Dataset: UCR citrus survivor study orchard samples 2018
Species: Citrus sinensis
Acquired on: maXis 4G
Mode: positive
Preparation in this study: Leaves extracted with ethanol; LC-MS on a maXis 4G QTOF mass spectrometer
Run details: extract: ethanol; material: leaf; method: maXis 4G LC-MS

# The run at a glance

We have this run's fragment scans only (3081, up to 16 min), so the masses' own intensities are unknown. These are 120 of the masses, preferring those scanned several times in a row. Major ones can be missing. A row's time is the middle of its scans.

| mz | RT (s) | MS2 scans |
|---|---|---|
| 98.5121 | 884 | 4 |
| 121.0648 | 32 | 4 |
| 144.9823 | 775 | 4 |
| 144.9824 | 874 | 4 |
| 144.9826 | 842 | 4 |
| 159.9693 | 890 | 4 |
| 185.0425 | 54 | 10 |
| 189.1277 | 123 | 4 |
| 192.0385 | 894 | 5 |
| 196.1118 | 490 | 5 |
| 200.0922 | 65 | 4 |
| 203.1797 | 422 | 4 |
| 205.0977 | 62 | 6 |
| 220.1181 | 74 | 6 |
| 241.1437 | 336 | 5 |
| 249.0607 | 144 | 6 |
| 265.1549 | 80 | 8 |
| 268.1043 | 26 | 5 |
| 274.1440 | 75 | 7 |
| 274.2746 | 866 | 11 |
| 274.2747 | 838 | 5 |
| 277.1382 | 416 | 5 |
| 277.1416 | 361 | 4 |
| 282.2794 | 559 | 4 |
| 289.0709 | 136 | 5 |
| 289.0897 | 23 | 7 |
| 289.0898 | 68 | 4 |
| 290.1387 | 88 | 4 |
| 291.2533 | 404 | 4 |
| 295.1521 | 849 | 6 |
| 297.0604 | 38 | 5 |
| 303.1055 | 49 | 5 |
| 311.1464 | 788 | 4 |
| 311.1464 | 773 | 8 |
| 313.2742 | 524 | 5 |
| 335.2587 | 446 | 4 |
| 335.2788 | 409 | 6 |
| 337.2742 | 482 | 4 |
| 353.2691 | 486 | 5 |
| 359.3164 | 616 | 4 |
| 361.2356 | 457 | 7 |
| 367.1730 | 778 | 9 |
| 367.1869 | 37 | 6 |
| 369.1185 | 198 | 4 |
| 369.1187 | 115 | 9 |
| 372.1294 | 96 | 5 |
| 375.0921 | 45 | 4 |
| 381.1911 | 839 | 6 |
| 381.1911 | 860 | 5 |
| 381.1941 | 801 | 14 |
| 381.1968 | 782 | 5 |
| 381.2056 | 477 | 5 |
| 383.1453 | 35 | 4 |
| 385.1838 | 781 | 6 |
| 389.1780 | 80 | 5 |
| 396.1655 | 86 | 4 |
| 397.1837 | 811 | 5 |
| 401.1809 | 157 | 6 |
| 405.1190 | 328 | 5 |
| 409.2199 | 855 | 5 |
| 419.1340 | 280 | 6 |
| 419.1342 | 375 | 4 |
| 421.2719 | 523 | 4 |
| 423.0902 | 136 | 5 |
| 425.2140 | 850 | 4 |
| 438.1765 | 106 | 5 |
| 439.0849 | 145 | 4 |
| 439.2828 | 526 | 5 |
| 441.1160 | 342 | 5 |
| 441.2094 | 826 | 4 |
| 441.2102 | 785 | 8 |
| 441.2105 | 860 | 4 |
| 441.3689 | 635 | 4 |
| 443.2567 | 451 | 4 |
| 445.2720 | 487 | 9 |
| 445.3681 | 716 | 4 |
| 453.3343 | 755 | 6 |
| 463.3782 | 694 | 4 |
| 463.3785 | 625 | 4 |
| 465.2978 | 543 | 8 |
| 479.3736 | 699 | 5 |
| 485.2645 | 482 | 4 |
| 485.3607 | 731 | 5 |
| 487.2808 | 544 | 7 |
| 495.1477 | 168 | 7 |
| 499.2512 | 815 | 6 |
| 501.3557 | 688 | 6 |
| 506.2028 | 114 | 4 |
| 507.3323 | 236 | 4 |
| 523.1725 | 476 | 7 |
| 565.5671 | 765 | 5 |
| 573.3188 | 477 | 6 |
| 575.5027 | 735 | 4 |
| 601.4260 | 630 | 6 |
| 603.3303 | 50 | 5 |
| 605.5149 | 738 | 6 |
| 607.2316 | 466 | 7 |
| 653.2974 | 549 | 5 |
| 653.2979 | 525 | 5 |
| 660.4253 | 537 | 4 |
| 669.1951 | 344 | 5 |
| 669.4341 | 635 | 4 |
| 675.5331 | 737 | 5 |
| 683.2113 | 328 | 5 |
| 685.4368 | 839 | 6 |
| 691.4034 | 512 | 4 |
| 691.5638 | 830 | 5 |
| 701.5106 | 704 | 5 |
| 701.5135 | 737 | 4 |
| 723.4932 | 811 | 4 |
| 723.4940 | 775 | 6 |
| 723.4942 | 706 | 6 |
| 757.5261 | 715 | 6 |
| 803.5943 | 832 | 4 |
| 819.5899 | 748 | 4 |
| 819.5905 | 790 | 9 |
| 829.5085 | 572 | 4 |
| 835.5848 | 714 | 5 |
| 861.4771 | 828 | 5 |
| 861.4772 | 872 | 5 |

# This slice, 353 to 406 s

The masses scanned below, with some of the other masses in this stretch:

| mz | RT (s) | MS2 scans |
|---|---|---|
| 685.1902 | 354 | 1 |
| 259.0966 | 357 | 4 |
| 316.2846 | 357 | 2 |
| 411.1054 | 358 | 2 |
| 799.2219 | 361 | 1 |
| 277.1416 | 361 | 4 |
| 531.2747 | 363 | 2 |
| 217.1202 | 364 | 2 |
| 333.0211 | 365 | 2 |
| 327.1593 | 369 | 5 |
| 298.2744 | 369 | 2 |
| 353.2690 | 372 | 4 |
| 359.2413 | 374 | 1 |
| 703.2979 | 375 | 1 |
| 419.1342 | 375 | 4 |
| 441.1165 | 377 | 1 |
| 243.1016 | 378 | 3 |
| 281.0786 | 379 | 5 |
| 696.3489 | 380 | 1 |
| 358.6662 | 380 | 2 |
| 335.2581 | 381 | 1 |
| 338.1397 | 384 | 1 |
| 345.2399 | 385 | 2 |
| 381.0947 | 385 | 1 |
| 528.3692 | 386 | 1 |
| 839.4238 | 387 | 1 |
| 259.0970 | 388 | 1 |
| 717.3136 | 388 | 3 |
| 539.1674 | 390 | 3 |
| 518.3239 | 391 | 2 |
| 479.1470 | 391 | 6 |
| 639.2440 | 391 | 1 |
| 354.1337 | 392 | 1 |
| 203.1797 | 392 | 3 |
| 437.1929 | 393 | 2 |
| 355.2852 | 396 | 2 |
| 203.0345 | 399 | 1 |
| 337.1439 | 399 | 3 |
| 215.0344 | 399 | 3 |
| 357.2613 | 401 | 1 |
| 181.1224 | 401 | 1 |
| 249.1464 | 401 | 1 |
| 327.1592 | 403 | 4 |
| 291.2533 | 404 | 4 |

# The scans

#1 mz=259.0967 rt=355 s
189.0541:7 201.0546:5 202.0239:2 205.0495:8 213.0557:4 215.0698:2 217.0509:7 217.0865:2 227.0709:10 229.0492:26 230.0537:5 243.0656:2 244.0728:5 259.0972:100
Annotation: C15H15O4+; most likely C15H14O4 as [M+H]+. No structure assigned. (p = 0.91). Class: Coumarins and derivatives.
Candidates for C15H14O4 [M+H]+, with the chance of each:
24% Xanthoxyletin, COc1c2c(cc3oc(=O)ccc13)OC(C)(C)C=C2
7% 5-Methoxyseselin, COc1cc2c(c3oc(=O)ccc13)C=CC(C)(C)O2
69% not listed
Fragment ions:
189.0541: C11H9O3+ (loss of C4H6O)
201.0546: C12H9O3+ (loss of C3H6O)
205.0495: C11H9O4+ (loss of C4H6)
215.0698: C13H11O3+ (loss of C2H4O)
217.0865: C13H13O3+ (loss of C2H2O)
227.0709: C14H11O3+ (loss of CH4O)
229.0492: C13H9O4+ (loss of C2H6)
243.0656: C14H11O4+ (loss of CH4)
244.0728: C14H12O4+•
259.0972: precursor

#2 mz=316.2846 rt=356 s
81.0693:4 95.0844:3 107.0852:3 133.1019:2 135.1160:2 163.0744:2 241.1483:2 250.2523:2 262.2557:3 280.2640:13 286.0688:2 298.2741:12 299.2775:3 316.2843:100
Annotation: The ion is C18H38NO3+. (p = 0.98).
Fragment ions:
81.0693: C6H9+
107.0852: C8H11+
133.1019: C10H13+
135.1160: C10H15+
250.2523: C17H32N+
280.2640: C18H34NO+ (loss of 2 H2O)
298.2741: C18H36NO2+ (loss of H2O)
316.2843: precursor

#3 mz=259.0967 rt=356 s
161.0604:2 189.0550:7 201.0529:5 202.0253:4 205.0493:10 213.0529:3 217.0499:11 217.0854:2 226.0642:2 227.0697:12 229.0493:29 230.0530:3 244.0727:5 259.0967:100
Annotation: C15H15O4+; most likely C15H14O4 as [M+H]+. No structure assigned. (p = 0.90).
Candidates for C15H14O4 [M+H]+, with the chance of each:
24% Xanthoxyletin, COc1c2c(cc3oc(=O)ccc13)OC(C)(C)C=C2
7% 5-Methoxyseselin, COc1cc2c(c3oc(=O)ccc13)C=CC(C)(C)O2
69% not listed
Fragment ions:
161.0604: C10H9O2+ (loss of C5H6O2)
189.0550: C11H9O3+ (loss of C4H6O)
202.0253: C11H6O4+•
205.0493: C11H9O4+ (loss of C4H6)
217.0499: C12H9O4+ (loss of C3H6)
217.0854: C13H13O3+ (loss of C2H2O)
227.0697: C14H11O3+ (loss of CH4O)
229.0493: C13H9O4+ (loss of C2H6)
244.0727: C14H12O4+•
259.0967: precursor

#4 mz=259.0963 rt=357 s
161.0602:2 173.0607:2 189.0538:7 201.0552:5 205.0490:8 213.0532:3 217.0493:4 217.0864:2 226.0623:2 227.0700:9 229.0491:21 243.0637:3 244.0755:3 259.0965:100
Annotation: C15H15O4+; most likely C15H14O4 as [M+H]+. No structure assigned. (p = 0.90). Class: Coumarins and derivatives.
Candidates for C15H14O4 [M+H]+, with the chance of each:
24% Xanthoxyletin, COc1c2c(cc3oc(=O)ccc13)OC(C)(C)C=C2
7% 5-Methoxyseselin, COc1cc2c(c3oc(=O)ccc13)C=CC(C)(C)O2
69% not listed
Fragment ions:
161.0602: C10H9O2+ (loss of C5H6O2)
189.0538: C11H9O3+ (loss of C4H6O)
201.0552: C12H9O3+ (loss of C3H6O)
205.0490: C11H9O4+ (loss of C4H6)
217.0493: C12H9O4+ (loss of C3H6)
217.0864: C13H13O3+ (loss of C2H2O)
227.0700: C14H11O3+ (loss of CH4O)
229.0491: C13H9O4+ (loss of C2H6)
259.0965: precursor

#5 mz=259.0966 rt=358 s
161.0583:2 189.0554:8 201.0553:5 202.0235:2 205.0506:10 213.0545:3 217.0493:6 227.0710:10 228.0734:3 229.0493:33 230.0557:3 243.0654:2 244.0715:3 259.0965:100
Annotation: C15H15O4+; most likely C15H14O4 as [M+H]+. No structure assigned. (p = 0.90). Class: Coumarins and derivatives.
Candidates for C15H14O4 [M+H]+, with the chance of each:
24% Xanthoxyletin, COc1c2c(cc3oc(=O)ccc13)OC(C)(C)C=C2
7% 5-Methoxyseselin, COc1cc2c(c3oc(=O)ccc13)C=CC(C)(C)O2
69% not listed
Fragment ions:
189.0554: C11H9O3+ (loss of C4H6O)
201.0553: C12H9O3+ (loss of C3H6O)
213.0545: C13H9O3+ (loss of C2H6O)
217.0493: C12H9O4+ (loss of C3H6)
227.0710: C14H11O3+ (loss of CH4O)
229.0493: C13H9O4+ (loss of C2H6)
243.0654: C14H11O4+ (loss of CH4)
259.0965: precursor

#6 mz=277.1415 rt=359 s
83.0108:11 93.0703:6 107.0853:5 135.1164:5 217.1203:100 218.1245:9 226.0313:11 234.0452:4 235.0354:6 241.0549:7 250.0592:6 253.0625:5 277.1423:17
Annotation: Ion formula probably C14H22NaO4+. This scan alone may not settle the call. (p = 0.86).
Candidates for C14H22O4 [M+Na]+, with the chance of each:
4% CCC1(C)CC(OC(C)=O)C=C(C)C1C(=O)OC
3% [(2E,6E)-8-acetyloxy-3,7-dimethylocta-2,6-dienyl] acetate, CC(=O)OCC=C(C)CCC=C(C)COC(C)=O
3% CC(=O)OCC1C(C)C=CC(C)C1COC(C)=O
90% not listed
Fragment ions:
83.0108: C2H4NaO2+
93.0703: C7H9+
107.0853: C8H11+
135.1164: C10H15+
217.1203: C12H18NaO2+ (loss of C2H4O2)
277.1423: precursor

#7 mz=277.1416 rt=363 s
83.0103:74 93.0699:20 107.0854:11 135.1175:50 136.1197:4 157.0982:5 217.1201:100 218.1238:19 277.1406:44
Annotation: C14H22NaO4+; most likely C14H22O4 as [M+Na]+. No structure assigned. (p = 0.96).
Candidates for C14H22O4 [M+Na]+, with the chance of each:
7% [(2E)-4-acetyloxy-3,7-dimethylocta-2,6-dienyl] acetate, CC(=O)OCC=C(C)C(CC=C(C)C)OC(C)=O
5% CC(=O)OCC1=C(C)CC(OC(C)=O)CC1(C)C
5% [(2E)-4-acetyloxy-2,5,5-trimethylhepta-2,6-dienyl] acetate, C=CC(C)(C)C(C=C(C)COC(C)=O)OC(C)=O
5% [(2E,6E)-8-acetyloxy-3,7-dimethylocta-2,6-dienyl] acetate, CC(=O)OCC=C(C)CCC=C(C)COC(C)=O
3% [4-(2-acetyloxypropan-2-yl)cyclohexen-1-yl]methyl acetate, CC(=O)OCC1=CCC(C(C)(C)OC(C)=O)CC1
75% not listed
Fragment ions:
83.0103: C2H4NaO2+
93.0699: C7H9+
107.0854: C8H11+
135.1175: C10H15+
217.1201: C12H18NaO2+ (loss of C2H4O2)
277.1406: precursor

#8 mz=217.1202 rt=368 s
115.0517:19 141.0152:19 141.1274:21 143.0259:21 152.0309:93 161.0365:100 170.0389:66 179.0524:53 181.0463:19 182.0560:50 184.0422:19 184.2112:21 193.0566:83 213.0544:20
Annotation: Ion formula probably C12H18NaO2+. Possibly formed in the source. Some main peaks are unassigned, so the spectrum may be mixed.

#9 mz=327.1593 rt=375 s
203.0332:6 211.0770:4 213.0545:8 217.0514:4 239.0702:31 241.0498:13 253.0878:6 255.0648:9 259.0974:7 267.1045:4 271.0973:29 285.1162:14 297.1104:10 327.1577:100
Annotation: C20H23O4+; most likely C20H22O4 as [M+H]+. No structure assigned. (p = 0.96).
Candidates for C20H22O4 [M+H]+, with the chance of each:
29% Dentatin, C=CC(C)(C)c1c2c(c(OC)c3ccc(=O)oc13)C=CC(C)(C)O2
17% C=CC(C)(C)c1c(OC)c2c(c3ccc(=O)oc13)OC(C)(C)C=C2
54% not listed
Fragment ions:
203.0332: C11H7O4+
213.0545: C13H9O3+
239.0702: C15H11O3+ (loss of C5H12O)
241.0498: C14H9O4+ (loss of C6H14)
255.0648: C15H11O4+ (loss of C5H12)
271.0973: C16H15O4+ (loss of C4H8)
327.1577: precursor

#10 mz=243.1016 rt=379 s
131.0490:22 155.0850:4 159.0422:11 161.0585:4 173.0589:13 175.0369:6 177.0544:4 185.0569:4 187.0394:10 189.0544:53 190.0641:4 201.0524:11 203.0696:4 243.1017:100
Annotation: The ion is C15H15O3+. (p = 1.00).
Fragment ions:
131.0490: C9H7O+
155.0850: C12H11+ (loss of C3H4O3)
173.0589: C11H9O2+ (loss of C4H6O)
177.0544: C10H9O3+ (loss of C5H6)
187.0394: C11H7O3+ (loss of C4H8)
189.0544: C11H9O3+ (loss of C4H6)
203.0696: C12H11O3+ (loss of C3H4)
243.1017: precursor

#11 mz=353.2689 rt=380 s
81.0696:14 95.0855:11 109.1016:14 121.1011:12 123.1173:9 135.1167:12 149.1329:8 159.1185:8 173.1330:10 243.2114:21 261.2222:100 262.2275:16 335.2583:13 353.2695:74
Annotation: The ion is C21H37O4+.

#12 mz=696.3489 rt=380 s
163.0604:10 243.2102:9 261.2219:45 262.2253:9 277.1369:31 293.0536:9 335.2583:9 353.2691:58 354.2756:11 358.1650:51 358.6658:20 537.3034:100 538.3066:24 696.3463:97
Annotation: Small ions: 163.0604 C6H11O5+. Tentative formulas, best first: C35H51N3NaO10+ 0.20.

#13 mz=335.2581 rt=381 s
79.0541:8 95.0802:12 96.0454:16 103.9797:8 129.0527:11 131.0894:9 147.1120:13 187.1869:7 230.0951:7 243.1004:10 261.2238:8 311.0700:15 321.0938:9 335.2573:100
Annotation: Ion formula probably C21H35O3+.

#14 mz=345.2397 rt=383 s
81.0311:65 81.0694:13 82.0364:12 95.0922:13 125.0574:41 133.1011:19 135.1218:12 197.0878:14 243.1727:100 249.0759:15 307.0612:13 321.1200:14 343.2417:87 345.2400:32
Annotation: Ion formula probably C20H34NaO3+.

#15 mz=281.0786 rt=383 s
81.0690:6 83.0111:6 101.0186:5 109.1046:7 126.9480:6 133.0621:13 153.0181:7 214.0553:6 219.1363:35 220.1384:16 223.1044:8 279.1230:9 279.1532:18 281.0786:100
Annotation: Ion formula probably C15H14NaO4+. This scan alone may not settle the call.

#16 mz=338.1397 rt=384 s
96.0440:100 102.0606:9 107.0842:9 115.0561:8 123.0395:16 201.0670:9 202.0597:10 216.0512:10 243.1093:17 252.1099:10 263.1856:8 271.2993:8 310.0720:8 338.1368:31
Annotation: Ion formula probably C20H20NO4+. This scan alone may not settle the call. (p = 0.74).
Fragment ions:
96.0440: C5H6NO+
338.1368: precursor

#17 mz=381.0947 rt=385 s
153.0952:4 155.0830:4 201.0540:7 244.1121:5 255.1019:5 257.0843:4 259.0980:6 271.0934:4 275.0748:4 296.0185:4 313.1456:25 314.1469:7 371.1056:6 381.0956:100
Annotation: Ion formula probably C19H18NaO7+. This scan alone may not settle the call.

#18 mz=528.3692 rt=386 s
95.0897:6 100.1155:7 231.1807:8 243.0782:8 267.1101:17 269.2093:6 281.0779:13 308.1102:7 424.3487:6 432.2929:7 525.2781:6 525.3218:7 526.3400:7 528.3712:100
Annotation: Ion formula probably C32H50NO5+. This scan alone may not settle the call.

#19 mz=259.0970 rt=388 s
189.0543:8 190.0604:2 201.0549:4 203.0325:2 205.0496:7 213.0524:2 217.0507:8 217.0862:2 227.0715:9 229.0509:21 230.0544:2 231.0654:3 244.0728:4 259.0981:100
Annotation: Neutral losses: C2H4 to 231.0654, CH4O to 227.0715, C3H6 to 217.0507.

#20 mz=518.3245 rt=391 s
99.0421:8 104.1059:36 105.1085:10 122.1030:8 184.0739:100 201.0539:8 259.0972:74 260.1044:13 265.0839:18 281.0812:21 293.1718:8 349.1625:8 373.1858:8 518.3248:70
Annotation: Fragments are those of a lysophosphatidylcholine. Mass fits LPC 18:3, C26H48NO7P, as [M+H]+.
Fragment ions:
184.0739: C5H15NO4P+
201.0539: C12H9O3+
259.0972: C15H15O4+
260.1044: C11H19NO4P+
265.0839: C10H18O6P+
518.3248: precursor

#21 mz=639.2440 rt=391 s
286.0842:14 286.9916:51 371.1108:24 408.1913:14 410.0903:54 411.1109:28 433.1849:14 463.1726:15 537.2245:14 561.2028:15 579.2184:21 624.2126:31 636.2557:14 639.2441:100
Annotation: Ion formula probably C35H35N4O8+. This scan alone may not settle the call. (p = 0.79).
Fragment ions:
371.1108: C18H17N3O6+•
408.1913: C23H26N3O4+
410.0903: C24H14N2O5+•
411.1109: C25H17NO5+•
433.1849: C23H29O8+
463.1726: C25H25N3O6+•
561.2028: C34H29N2O6+ (loss of CH6N2O2)
639.2441: precursor

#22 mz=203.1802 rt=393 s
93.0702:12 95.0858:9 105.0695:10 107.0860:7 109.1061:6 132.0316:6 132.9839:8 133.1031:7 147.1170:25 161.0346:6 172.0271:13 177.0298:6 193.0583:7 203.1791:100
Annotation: The ion is C15H23+. This scan alone may not settle the call.

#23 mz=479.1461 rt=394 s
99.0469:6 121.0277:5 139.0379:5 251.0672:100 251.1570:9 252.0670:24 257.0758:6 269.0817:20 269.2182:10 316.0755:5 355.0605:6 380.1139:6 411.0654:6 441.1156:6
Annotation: The ion is C28H24NaO6+. This scan alone may not settle the call. (p = 0.97).
Fragment ions:
121.0277: C7H5O2+
139.0379: C7H7O3+
251.0672: C14H12NaO3+
269.0817: C16H13O4+

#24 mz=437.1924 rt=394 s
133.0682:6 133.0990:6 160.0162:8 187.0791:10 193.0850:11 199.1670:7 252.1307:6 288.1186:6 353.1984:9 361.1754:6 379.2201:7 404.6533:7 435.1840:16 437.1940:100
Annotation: Ion formula probably C24H30NaO6+. This scan alone may not settle the call.

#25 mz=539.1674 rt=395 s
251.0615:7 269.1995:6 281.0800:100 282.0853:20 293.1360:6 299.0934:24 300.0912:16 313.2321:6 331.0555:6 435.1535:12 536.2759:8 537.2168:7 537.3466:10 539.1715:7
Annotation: The ion is C30H28NaO8+. (p = 0.99).
Fragment ions:
281.0800: C17H13O4+
539.1715: precursor

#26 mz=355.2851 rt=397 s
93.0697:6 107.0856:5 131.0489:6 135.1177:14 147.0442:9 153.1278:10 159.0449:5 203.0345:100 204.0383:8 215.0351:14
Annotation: Ion formula probably C21H39O4+. This scan alone may not settle the call. Some main peaks are unassigned, so the spectrum may be mixed.

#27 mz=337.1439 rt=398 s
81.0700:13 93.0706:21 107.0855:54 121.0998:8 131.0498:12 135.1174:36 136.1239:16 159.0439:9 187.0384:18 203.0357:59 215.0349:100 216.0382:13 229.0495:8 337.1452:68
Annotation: The ion is C21H21O4+.

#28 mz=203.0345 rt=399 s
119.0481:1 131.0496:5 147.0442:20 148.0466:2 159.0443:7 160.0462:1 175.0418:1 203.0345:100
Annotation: The ion is C11H7O4+. (p = 1.00). Class: Coumarins and derivatives.
Fragment ions:
119.0481: C8H7O+ (loss of C3O3)
131.0496: C9H7O+ (loss of C2O3)
147.0442: C9H7O2+ (loss of C2O2)
159.0443: C10H7O2+ (loss of CO2)
203.0345: precursor

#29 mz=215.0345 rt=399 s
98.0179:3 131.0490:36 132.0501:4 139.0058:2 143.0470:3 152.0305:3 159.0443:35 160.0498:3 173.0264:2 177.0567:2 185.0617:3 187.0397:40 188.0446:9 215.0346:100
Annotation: Ion formula probably C12H7O4+. This scan alone may not settle the call. (p = 0.89).
Candidates for C12H6O4 [M+H]+, with the chance of each:
17% dibenzo[1,4]dioxine-2,3-dione, O=c1cc2oc3ccccc3oc-2cc1=O
9% benzo[h][1,4]benzodioxine-2,3-dione, O=c1oc2ccc3ccccc3c2oc1=O
3% 4,7-dihydroxyacenaphthylene-1,2-dione, O=C1C(=O)c2cc(O)cc3cc(O)cc1c23
71% not listed
Fragment ions:
131.0490: C9H7O+ (loss of C3O3)
159.0443: C10H7O2+ (loss of C2O2)
187.0397: C11H7O3+ (loss of CO)
215.0346: precursor

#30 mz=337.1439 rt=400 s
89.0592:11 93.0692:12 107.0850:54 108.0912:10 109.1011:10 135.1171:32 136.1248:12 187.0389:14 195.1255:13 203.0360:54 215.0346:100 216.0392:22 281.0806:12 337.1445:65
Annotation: The ion is C21H21O4+. (p = 1.00).
Fragment ions:
93.0692: C7H9+
107.0850: C8H11+
109.1011: C8H13+
135.1171: C10H15+
187.0389: C11H7O3+
215.0346: C12H7O4+
281.0806: C17H13O4+ (loss of C4H8)
337.1445: precursor

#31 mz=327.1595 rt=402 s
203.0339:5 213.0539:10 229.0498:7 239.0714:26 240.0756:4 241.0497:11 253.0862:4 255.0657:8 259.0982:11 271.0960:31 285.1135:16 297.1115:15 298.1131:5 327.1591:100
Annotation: C20H23O4+; most likely C20H22O4 as [M+H]+. No structure assigned. (p = 0.97).
Candidates for C20H22O4 [M+H]+, with the chance of each:
29% Dentatin, C=CC(C)(C)c1c2c(c(OC)c3ccc(=O)oc13)C=CC(C)(C)O2
17% C=CC(C)(C)c1c(OC)c2c(c3ccc(=O)oc13)OC(C)(C)C=C2
54% not listed
Fragment ions:
203.0339: C11H7O4+
213.0539: C13H9O3+
229.0498: C13H9O4+ (loss of C7H14)
241.0497: C14H9O4+ (loss of C6H14)
253.0862: C16H13O3+ (loss of C4H10O)
255.0657: C15H11O4+ (loss of C5H12)
271.0960: C16H15O4+ (loss of C4H8)
297.1115: C18H17O4+ (loss of C2H6)
327.1591: precursor

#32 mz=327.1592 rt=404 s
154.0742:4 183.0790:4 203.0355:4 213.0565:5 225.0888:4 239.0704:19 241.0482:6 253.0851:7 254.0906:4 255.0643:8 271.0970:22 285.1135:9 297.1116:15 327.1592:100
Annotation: C20H23O4+; most likely C20H22O4 as [M+H]+. No structure assigned. (p = 0.96).
Candidates for C20H22O4 [M+H]+, with the chance of each:
29% Dentatin, C=CC(C)(C)c1c2c(c(OC)c3ccc(=O)oc13)C=CC(C)(C)O2
17% C=CC(C)(C)c1c(OC)c2c(c3ccc(=O)oc13)OC(C)(C)C=C2
54% not listed
Fragment ions:
239.0704: C15H11O3+ (loss of C5H12O)
253.0851: C16H13O3+ (loss of C4H10O)
255.0643: C15H11O4+ (loss of C5H12)
271.0970: C16H15O4+ (loss of C4H8)
297.1116: C18H17O4+ (loss of C2H6)
327.1592: precursor

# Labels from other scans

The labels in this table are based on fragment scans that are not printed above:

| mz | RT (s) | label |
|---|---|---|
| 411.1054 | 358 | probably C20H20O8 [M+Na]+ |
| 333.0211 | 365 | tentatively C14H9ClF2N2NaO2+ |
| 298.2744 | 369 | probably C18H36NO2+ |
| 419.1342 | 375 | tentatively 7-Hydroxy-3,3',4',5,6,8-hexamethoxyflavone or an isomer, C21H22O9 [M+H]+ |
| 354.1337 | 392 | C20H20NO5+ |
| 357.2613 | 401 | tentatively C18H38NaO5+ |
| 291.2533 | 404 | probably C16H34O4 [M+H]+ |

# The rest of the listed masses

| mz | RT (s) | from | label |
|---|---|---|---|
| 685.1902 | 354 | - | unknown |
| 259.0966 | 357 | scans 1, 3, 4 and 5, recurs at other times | probably C15H14O4 [M+H]+ (perhaps background, or a peak's tail) |
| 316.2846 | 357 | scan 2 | C18H38NO3+ |
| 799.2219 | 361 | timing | probably [2M+Na]+ of the molecule that gives 411.1054 (C20H20O8) |
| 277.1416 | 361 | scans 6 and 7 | probably C14H22O4 [M+Na]+ |
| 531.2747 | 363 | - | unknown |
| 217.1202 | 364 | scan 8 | tentatively C12H18NaO2+ (the spectrum may be mixed) |
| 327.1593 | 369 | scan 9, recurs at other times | probably C20H22O4 [M+H]+ (perhaps background, or a peak's tail) |
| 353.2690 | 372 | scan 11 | probably C21H37O4+ |
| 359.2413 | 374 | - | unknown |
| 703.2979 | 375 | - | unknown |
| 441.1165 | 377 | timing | probably [M+Na]+ of the molecule that gives 419.1342 (tentatively 7-Hydroxy-3,3',4',5,6,8-hexamethoxyflavone or an isomer) |
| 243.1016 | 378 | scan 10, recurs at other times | C15H15O3+ (perhaps background, or a peak's tail) |
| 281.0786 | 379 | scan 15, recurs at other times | tentatively C15H14NaO4+ (perhaps background, or a peak's tail) |
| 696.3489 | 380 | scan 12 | unknown |
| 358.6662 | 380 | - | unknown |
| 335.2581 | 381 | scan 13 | tentatively C21H35O3+ |
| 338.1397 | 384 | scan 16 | tentatively C20H20NO4+ |
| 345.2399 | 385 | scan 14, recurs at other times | tentatively C20H34NaO3+ (perhaps background, or a peak's tail) |
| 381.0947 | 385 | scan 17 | tentatively C19H18NaO7+ |
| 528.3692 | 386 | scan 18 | tentatively C32H50NO5+ |
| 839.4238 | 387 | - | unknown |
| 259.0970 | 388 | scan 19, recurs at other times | unknown (perhaps background, or a peak's tail) |
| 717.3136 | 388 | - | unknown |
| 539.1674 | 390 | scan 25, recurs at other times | C30H28NaO8+ (perhaps background, or a peak's tail) |
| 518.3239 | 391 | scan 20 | LPC 18:3, C26H48NO7P [M+H]+ |
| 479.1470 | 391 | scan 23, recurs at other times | probably C28H24NaO6+ (perhaps background, or a peak's tail) |
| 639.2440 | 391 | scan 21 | tentatively C35H35N4O8+ |
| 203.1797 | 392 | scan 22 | probably C15H23+ |
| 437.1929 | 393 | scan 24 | tentatively C24H30NaO6+ |
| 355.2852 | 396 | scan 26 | tentatively C21H39O4+ (the spectrum may be mixed) |
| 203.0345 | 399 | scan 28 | C11H7O4+ |
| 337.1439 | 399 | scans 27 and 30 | probably C21H21O4+ |
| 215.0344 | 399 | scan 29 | tentatively C12H7O4+ |
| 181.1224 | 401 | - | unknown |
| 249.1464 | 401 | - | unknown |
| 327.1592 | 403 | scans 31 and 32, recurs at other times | probably C20H22O4 [M+H]+ (perhaps background, or a peak's tail) |

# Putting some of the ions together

- At 358 s, 2 masses probably come from one molecule, C20H20O8: 411.1054 [M+Na]+ and 799.2219 [2M+Na]+.
- At 375 s, 2 masses probably come from one molecule, tentatively 7-Hydroxy-3,3',4',5,6,8-hexamethoxyflavone or an isomer (C21H22O9): 419.1342 [M+H]+ and 441.1165 [M+Na]+.